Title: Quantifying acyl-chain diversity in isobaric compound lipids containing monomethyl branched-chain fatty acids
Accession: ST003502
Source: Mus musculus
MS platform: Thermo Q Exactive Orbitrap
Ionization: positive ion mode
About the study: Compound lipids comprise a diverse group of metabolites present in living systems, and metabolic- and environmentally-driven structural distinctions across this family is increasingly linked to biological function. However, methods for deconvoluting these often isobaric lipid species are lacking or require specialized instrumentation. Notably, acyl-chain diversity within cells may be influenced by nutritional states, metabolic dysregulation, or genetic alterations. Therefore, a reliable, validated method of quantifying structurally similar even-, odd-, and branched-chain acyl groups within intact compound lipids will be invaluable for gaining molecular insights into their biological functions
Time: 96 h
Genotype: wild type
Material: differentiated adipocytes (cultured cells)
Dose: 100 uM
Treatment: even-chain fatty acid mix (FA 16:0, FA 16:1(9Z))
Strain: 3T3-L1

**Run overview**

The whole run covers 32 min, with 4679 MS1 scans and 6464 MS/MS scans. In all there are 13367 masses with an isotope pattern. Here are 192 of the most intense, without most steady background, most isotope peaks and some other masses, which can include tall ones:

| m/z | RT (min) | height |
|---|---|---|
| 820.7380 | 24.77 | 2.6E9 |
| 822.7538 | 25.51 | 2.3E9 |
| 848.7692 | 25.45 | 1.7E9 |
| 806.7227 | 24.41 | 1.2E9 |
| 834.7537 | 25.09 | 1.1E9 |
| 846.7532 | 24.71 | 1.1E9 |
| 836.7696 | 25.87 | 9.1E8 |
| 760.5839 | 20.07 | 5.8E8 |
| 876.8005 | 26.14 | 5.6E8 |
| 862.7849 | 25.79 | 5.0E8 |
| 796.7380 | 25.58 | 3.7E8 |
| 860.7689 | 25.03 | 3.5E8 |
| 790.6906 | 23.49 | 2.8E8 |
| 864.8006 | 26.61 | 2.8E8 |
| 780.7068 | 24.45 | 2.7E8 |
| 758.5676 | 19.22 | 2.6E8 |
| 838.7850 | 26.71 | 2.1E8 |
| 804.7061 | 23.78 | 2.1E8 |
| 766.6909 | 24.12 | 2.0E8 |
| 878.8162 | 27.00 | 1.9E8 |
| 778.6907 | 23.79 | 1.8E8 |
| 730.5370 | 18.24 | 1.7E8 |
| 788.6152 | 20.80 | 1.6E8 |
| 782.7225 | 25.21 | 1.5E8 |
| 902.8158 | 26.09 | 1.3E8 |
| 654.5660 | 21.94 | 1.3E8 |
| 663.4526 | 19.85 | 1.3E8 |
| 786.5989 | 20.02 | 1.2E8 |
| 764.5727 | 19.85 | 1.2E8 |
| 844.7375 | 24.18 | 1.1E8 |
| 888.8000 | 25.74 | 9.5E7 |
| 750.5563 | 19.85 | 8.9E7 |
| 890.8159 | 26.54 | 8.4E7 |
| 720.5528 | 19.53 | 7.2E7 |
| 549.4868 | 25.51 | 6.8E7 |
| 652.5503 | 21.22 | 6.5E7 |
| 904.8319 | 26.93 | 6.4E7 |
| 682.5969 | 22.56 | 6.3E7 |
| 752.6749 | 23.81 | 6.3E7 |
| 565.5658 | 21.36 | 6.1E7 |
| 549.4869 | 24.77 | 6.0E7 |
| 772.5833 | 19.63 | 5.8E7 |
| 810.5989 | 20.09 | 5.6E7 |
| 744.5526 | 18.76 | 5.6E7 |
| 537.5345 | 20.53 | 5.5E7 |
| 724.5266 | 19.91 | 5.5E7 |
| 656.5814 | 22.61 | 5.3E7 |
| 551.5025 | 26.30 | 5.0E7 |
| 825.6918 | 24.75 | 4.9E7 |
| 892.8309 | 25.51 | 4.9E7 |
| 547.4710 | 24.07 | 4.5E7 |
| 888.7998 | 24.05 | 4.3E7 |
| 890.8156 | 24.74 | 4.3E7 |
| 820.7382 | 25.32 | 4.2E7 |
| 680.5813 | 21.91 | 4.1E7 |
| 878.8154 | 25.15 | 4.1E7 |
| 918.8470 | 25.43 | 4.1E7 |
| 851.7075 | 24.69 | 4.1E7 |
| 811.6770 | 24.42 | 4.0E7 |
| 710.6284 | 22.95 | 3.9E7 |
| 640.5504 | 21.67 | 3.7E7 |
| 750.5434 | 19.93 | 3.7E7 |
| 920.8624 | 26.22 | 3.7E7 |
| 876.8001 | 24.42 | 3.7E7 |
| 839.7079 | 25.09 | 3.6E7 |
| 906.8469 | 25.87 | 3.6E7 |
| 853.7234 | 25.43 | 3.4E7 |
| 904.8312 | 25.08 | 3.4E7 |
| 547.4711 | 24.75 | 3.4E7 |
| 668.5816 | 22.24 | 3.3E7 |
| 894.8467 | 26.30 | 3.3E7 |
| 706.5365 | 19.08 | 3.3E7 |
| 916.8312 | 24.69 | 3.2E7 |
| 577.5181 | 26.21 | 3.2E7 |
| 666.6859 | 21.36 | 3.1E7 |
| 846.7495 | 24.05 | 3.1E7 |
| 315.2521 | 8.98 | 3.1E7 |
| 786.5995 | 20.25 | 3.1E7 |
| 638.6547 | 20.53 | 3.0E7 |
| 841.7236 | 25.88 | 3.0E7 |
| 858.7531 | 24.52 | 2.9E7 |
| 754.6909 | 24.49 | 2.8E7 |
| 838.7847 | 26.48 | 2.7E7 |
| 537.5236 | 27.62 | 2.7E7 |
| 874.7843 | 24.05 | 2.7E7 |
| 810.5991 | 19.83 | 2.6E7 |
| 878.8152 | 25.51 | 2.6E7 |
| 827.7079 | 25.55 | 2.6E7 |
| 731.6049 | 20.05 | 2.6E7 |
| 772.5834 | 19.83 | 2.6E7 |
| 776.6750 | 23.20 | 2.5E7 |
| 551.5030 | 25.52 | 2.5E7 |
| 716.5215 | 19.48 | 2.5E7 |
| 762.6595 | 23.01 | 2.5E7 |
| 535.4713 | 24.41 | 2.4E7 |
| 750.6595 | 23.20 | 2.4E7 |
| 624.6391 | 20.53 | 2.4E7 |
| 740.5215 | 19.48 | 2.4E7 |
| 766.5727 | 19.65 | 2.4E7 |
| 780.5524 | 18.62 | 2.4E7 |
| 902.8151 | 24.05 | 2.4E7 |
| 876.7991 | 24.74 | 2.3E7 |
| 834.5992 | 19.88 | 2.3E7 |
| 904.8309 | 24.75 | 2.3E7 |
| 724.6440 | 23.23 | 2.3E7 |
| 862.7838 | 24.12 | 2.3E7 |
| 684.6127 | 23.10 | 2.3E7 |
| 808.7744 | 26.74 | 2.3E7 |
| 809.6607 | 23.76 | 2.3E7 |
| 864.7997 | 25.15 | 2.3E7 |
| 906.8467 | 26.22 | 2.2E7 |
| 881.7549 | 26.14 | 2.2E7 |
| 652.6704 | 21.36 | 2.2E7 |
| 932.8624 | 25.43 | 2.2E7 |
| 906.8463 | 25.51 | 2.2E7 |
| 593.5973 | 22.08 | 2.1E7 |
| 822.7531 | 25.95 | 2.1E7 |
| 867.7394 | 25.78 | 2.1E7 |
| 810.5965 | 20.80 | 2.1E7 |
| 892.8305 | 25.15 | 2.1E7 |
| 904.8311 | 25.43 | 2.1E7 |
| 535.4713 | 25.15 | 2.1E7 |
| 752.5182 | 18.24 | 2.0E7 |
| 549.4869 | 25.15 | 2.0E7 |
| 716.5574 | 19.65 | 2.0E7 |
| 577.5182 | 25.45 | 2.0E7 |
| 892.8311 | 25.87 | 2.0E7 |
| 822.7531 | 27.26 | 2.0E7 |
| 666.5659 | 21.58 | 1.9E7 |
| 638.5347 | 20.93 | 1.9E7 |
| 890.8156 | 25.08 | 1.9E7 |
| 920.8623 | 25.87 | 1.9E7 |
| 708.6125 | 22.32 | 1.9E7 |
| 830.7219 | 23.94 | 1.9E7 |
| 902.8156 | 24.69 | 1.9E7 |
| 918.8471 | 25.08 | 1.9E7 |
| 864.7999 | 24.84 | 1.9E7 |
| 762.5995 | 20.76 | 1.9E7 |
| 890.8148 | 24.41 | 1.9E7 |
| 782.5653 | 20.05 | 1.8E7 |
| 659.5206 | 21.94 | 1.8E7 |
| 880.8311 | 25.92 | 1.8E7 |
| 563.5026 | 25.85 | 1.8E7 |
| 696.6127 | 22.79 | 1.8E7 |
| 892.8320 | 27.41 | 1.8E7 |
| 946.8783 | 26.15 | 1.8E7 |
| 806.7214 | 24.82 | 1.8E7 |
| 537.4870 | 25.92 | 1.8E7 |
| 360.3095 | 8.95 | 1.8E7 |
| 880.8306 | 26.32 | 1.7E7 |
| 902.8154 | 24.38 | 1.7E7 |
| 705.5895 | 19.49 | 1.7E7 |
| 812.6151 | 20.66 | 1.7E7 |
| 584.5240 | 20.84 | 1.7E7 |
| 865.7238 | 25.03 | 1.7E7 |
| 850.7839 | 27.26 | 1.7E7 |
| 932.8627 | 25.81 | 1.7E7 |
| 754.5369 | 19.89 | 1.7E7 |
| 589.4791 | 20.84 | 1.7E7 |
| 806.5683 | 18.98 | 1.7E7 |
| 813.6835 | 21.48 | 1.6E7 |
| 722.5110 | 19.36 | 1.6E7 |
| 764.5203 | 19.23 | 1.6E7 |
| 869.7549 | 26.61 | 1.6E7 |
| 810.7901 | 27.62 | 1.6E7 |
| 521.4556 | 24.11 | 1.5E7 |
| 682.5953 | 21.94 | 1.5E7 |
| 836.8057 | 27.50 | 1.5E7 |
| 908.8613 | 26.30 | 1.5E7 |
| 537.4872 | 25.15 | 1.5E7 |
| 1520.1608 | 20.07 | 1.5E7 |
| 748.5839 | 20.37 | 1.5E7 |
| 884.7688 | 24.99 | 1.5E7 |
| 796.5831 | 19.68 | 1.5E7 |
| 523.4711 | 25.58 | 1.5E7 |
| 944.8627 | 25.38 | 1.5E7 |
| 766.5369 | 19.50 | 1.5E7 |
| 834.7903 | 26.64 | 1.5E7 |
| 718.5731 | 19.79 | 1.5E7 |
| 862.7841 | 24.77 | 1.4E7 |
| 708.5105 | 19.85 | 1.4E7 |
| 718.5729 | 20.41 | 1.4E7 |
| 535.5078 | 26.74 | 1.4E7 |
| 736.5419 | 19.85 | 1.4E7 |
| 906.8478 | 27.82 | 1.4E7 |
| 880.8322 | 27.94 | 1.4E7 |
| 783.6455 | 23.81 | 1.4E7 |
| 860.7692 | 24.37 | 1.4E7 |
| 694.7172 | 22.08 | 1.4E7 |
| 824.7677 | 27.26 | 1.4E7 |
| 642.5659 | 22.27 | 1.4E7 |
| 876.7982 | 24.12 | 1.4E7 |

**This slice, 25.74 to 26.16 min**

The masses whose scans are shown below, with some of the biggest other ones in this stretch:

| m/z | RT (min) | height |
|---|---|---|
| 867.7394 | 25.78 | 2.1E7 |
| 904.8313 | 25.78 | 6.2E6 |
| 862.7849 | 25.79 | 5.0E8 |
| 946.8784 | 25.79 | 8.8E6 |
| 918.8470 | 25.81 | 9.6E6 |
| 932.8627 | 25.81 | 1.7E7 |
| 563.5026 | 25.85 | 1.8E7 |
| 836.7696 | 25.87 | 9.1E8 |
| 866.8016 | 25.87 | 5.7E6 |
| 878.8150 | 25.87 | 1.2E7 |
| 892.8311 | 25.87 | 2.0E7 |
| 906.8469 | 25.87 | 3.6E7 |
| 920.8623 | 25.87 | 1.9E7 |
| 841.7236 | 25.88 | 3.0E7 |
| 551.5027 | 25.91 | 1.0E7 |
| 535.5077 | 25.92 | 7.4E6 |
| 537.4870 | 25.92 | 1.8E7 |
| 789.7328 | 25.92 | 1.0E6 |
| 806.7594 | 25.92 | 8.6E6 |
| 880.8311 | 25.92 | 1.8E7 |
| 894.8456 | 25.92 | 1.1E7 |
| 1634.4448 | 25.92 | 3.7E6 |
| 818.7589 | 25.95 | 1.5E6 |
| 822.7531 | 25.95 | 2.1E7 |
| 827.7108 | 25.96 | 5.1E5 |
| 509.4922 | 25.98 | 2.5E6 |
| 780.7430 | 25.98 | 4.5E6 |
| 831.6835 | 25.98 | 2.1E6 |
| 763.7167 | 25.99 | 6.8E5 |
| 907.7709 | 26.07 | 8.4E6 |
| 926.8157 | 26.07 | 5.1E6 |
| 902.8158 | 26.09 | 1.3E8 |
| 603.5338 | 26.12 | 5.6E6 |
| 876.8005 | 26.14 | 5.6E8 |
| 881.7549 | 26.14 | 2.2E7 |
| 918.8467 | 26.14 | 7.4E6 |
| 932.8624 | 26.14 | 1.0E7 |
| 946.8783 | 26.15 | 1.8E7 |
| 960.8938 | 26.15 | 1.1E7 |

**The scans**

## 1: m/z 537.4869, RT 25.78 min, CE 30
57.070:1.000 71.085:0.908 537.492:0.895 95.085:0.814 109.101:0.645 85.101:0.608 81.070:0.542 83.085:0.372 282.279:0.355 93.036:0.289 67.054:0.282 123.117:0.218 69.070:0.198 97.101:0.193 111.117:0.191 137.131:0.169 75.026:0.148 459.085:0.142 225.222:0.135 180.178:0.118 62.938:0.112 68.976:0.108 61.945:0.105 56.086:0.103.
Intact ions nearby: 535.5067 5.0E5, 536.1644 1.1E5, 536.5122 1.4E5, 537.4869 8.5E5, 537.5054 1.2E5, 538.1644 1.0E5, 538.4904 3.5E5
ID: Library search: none. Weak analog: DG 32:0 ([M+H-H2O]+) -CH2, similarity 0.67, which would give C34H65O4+. Ranked ion formulas (unconfirmed): C34H65O4+, score 0.84. If C34H65O4+: peaks explained: 137.131 C10H17+, 123.117 C9H15+, 111.117 C8H15+, 109.101 C8H13+, 97.101 C7H13+, 95.085 C7H11+, 85.101 C6H13+, 83.085 C6H11+, 81.070 C6H9+, 71.085 C5H11+, 69.070 C5H9+, 67.054 C5H7+, 57.070 C4H9+.

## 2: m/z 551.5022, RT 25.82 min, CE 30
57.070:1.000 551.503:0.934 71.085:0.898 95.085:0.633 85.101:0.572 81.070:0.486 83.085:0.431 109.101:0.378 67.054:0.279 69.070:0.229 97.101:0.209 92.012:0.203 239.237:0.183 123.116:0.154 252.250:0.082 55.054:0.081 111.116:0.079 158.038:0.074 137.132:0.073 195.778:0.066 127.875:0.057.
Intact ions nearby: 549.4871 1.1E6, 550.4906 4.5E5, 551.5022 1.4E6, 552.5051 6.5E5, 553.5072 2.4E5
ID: Tentative composition C35H67O4+.
Peak formulas, by exact mass: 551.503: precursor; 239.237: C16H31O+; 137.132: C10H17+; 123.116: C9H15+; 111.116: C8H15+; 109.101: C8H13+; 97.101: C7H13+; 95.085: C7H11+; 85.101: C6H13+; 83.085: C6H11+; 81.070: C6H9+; 71.085: C5H11+; 69.070: C5H9+; 67.054: C5H7+; 57.070: C4H9+; 55.054: C4H7+

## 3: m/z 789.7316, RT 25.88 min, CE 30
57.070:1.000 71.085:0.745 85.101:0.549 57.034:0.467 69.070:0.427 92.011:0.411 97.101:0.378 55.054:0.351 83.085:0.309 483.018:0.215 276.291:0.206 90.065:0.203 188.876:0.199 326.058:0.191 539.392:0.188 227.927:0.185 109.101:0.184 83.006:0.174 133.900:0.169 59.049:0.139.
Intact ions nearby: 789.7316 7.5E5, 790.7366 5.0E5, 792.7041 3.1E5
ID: Tentative composition C51H97O5+.
Peak formulas, by exact mass: 109.101: C8H13+; 97.101: C7H13+; 85.101: C6H13+; 83.085: C6H11+; 71.085: C5H11+; 69.070: C5H9+; 59.049: C3H7O+; 57.070: C4H9+; 57.034: C3H5O+; 55.054: C4H7+

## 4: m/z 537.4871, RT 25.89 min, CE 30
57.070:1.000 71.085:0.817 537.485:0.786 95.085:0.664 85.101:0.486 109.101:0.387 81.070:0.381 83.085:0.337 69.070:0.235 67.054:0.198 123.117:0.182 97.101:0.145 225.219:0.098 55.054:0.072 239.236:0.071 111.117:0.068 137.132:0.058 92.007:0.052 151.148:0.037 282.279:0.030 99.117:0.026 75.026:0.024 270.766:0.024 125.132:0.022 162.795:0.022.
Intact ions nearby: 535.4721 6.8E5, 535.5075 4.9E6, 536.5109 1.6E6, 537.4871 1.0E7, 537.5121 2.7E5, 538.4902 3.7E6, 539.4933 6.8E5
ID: Composition C34H65O4+; not identified further. Likely class: Glycerolipids.
Peak formulas, by exact mass: 537.485: precursor; 239.236: C16H31O+; 137.132: C10H17+; 123.117: C9H15+; 111.117: C8H15+; 109.101: C8H13+; 97.101: C7H13+; 95.085: C7H11+; 85.101: C6H13+; 83.085: C6H11+; 81.070: C6H9+; 71.085: C5H11+; 69.070: C5H9+; 67.054: C5H7+; 57.070: C4H9+; 55.054: C4H7+

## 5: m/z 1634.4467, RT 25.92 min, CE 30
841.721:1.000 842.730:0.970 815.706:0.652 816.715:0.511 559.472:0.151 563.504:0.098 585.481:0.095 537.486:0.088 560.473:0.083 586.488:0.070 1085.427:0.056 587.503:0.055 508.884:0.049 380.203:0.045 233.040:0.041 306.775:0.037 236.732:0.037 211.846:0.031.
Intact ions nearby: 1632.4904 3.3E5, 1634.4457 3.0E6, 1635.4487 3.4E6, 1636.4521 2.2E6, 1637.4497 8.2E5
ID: Tentative composition C104H193O12+. Another ion of the same compound would help confirm this. Some main peaks are unassigned, so the spectrum may be mixed.

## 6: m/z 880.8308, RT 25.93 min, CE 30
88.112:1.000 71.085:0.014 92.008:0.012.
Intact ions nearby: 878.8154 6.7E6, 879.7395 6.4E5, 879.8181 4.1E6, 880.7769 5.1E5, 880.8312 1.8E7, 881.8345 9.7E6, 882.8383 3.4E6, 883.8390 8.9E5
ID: Tentative composition C55H110NO6+.

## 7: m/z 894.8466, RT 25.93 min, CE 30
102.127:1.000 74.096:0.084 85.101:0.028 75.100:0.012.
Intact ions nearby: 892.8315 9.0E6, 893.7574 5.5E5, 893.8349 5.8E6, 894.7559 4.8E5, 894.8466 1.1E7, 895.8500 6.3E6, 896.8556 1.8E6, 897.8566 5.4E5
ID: Tentative composition C56H112NO6+.

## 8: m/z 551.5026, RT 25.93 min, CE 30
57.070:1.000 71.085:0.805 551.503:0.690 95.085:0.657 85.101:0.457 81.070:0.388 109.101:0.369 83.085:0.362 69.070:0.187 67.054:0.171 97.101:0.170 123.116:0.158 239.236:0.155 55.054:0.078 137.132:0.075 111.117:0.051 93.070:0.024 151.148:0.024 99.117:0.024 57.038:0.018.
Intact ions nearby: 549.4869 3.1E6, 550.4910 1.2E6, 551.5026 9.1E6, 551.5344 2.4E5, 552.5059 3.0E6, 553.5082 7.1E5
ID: Composition C35H67O4+; not identified further. Likely class: Glycerolipids.
Peak formulas, by exact mass: 551.503: precursor; 239.236: C16H31O+; 137.132: C10H17+; 123.116: C9H15+; 111.117: C8H15+; 109.101: C8H13+; 97.101: C7H13+; 95.085: C7H11+; 85.101: C6H13+; 83.085: C6H11+; 81.070: C6H9+; 71.085: C5H11+; 69.070: C5H9+; 67.054: C5H7+; 57.070: C4H9+; 55.054: C4H7+

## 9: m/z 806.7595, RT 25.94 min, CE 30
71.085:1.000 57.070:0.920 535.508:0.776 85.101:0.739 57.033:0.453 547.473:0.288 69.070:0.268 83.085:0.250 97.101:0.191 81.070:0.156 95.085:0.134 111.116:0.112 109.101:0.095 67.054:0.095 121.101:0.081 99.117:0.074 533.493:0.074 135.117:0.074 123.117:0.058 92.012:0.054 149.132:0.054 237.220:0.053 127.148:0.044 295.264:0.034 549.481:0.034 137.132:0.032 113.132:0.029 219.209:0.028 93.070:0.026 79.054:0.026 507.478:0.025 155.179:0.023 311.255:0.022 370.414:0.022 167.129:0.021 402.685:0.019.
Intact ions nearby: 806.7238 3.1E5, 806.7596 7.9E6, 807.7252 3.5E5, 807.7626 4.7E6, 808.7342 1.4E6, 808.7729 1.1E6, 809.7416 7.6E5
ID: Likely formula C51H96O5 ([M+NH4]+, ion C51H100NO5+). Likely class: Glycerolipids.
Peak formulas, by exact mass: 535.508: C35H67O3+; 237.220: C16H29O+; 149.132: C11H17+; 135.117: C10H15+; 127.148: C9H19+; 123.117: C9H15+; 121.101: C9H13+; 111.116: C8H15+; 109.101: C8H13+; 99.117: C7H15+; 97.101: C7H13+; 95.085: C7H11+; 85.101: C6H13+; 83.085: C6H11+; 81.070: C6H9+; 71.085: C5H11+; 69.070: C5H9+; 67.054: C5H7+; 57.070: C4H9+; 57.033: C3H5O+

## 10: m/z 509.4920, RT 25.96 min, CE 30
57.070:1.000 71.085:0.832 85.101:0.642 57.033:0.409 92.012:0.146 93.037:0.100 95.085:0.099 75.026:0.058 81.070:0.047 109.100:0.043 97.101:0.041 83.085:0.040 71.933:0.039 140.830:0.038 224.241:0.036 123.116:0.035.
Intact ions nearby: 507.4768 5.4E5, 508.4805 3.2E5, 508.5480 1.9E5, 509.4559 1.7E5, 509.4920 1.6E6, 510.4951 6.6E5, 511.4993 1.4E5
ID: Tentative composition C33H65O3+.
Peak formulas, by exact mass: 109.100: C8H13+; 97.101: C7H13+; 95.085: C7H11+; 85.101: C6H13+; 83.085: C6H11+; 81.070: C6H9+; 71.085: C5H11+; 57.070: C4H9+; 57.033: C3H5O+

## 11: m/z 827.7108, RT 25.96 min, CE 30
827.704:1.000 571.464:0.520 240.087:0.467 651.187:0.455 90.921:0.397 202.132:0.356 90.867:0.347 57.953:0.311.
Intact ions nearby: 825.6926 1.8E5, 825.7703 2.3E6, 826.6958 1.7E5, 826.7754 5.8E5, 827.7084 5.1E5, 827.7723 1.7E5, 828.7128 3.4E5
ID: Tentative composition C51H96NaO6+. Another ion of the same compound would help confirm this. Some main peaks are unassigned, so the spectrum may be mixed.

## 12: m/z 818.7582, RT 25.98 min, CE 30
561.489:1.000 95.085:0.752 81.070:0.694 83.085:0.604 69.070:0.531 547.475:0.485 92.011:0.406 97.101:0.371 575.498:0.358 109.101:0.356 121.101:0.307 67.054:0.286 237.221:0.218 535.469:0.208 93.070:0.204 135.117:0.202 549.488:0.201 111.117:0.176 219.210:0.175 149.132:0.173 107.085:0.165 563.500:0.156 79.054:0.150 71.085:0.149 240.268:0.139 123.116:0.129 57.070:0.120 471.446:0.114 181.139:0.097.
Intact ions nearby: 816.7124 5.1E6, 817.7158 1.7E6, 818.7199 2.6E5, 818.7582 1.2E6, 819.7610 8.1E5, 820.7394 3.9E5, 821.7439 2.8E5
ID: Tentative composition C52H100NO5+. Another ion of the same compound would help confirm this.
Peak formulas, by exact mass: 549.488: C35H65O4+; 535.469: C34H63O4+; 240.268: C16H34N+; 237.221: C16H29O+; 219.210: C16H27+; 149.132: C11H17+; 135.117: C10H15+; 123.116: C9H15+; 121.101: C9H13+; 111.117: C8H15+; 109.101: C8H13+; 107.085: C8H11+; 97.101: C7H13+; 95.085: C7H11+; 93.070: C7H9+; 83.085: C6H11+; 81.070: C6H9+; 79.054: C6H7+; 71.085: C5H11+; 69.070: C5H9+; 67.054: C5H7+; 57.070: C4H9+

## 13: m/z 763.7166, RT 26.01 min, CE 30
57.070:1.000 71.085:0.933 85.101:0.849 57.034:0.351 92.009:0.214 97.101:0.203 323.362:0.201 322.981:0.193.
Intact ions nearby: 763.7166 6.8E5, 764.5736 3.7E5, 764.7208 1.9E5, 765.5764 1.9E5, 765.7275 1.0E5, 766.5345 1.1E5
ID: Tentative composition C49H95O5+. Another ion of the same compound would help confirm this.
Peak formulas, by exact mass: 97.101: C7H13+; 85.101: C6H13+; 71.085: C5H11+; 57.070: C4H9+; 57.034: C3H5O+

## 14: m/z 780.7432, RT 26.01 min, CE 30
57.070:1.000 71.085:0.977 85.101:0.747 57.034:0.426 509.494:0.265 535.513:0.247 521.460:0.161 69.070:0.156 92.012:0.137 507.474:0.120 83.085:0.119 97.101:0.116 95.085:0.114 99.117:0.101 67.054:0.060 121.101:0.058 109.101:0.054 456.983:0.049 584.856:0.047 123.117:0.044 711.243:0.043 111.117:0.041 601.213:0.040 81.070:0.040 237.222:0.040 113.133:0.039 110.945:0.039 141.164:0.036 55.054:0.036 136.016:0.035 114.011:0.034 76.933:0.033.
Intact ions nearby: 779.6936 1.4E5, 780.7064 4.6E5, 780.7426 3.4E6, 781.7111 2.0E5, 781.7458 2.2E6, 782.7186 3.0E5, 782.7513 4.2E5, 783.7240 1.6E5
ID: Likely formula C49H94O5 ([M+NH4]+, ion C49H98NO5+).
Peak formulas, by exact mass: 123.117: C9H15+; 121.101: C9H13+; 111.117: C8H15+; 109.101: C8H13+; 99.117: C7H15+; 97.101: C7H13+; 95.085: C7H11+; 85.101: C6H13+; 83.085: C6H11+; 81.070: C6H9+; 71.085: C5H11+; 69.070: C5H9+; 67.054: C5H7+; 57.070: C4H9+; 57.034: C3H5O+

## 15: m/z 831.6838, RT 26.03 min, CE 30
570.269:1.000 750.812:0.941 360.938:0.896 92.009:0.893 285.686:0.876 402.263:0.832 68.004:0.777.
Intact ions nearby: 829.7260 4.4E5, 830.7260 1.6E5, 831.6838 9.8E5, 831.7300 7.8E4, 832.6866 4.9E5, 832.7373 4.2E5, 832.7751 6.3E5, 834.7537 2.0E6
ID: Tentative composition C50H96KO6+. Another ion of the same compound would help confirm this. Some main peaks are unassigned, so the spectrum may be mixed.

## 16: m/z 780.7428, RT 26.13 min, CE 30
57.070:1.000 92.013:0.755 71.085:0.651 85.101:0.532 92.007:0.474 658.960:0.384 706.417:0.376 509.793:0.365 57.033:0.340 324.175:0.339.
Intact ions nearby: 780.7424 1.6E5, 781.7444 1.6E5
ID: Tentative composition C49H98NO5+.
Peak formulas, by exact mass: 85.101: C6H13+; 71.085: C5H11+; 57.070: C4H9+; 57.033: C3H5O+

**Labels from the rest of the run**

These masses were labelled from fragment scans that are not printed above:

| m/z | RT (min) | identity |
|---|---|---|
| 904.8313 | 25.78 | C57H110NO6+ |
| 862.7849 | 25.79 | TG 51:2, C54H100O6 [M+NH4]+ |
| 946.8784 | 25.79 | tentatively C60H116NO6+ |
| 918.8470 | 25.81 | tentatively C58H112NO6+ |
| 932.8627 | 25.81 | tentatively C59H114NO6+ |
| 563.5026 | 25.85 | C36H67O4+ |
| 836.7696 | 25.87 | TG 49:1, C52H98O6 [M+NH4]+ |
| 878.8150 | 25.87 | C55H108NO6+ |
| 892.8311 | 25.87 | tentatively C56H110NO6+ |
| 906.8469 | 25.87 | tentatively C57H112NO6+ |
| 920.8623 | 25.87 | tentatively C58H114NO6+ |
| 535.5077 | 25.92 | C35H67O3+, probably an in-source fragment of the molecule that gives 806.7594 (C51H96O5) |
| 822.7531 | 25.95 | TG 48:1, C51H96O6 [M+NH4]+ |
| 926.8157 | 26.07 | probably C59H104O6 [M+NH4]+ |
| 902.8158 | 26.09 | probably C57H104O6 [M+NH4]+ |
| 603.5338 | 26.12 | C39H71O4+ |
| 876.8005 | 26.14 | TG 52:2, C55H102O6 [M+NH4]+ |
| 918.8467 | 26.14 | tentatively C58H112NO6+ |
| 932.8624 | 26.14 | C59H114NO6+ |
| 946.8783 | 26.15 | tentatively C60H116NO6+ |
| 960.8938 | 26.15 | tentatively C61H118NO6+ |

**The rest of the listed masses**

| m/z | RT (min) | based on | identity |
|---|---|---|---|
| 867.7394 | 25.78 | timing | probably [M+Na]+ of the molecule that gives 862.7849 (TG 51:2) |
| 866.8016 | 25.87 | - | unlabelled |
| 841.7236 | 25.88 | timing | probably [M+Na]+ of the molecule that gives 836.7696 (TG 49:1) |
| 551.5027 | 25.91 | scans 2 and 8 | tentatively C35H67O4+ |
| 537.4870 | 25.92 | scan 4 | C34H65O4+ |
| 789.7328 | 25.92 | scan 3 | tentatively C51H97O5+ |
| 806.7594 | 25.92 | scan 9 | probably C51H96O5 [M+NH4]+ |
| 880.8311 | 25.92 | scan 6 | tentatively C55H110NO6+ |
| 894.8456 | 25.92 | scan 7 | tentatively C56H112NO6+ |
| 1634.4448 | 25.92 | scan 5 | tentatively C104H193O12+ (the spectrum may be mixed) |
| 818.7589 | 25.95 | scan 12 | tentatively C52H100NO5+ |
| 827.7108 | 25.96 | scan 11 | tentatively C51H96NaO6+ (the spectrum may be mixed) |
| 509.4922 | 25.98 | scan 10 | tentatively C33H65O3+ |
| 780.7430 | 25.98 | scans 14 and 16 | probably C49H94O5 [M+NH4]+ |
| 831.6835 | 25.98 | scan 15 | tentatively C50H96KO6+ (the spectrum may be mixed) |
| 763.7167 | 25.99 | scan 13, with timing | probably [M+H]+ of the molecule that gives 780.7430 (C49H94O5) |
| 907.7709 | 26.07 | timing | probably [M+Na]+ of the molecule that gives 902.8158 (C57H104O6) |
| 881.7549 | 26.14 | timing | probably [M+Na]+ of the molecule that gives 876.8005 (TG 52:2) |

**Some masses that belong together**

- At 25.79 min, 2 masses probably come from one molecule, TG 51:2 (C54H100O6): 862.7849 [M+NH4]+ and 867.7394 [M+Na]+.
- At 25.87 min, 2 masses probably come from one molecule, TG 49:1 (C52H98O6): 836.7696 [M+NH4]+ and 841.7236 [M+Na]+.
- At 25.92 min, 2 masses probably come from one molecule, C51H96O5: 806.7594 [M+NH4]+ and 535.5077 fragment.
- At 25.98 min, 2 masses probably come from one molecule, C49H94O5: 780.7430 [M+NH4]+ and 763.7167 [M+H]+.
- At 26.09 min, 2 masses probably come from one molecule, C57H104O6: 902.8158 [M+NH4]+ and 907.7709 [M+Na]+.
- At 26.14 min, 2 masses probably come from one molecule, TG 52:2 (C55H102O6): 876.8005 [M+NH4]+ and 881.7549 [M+Na]+.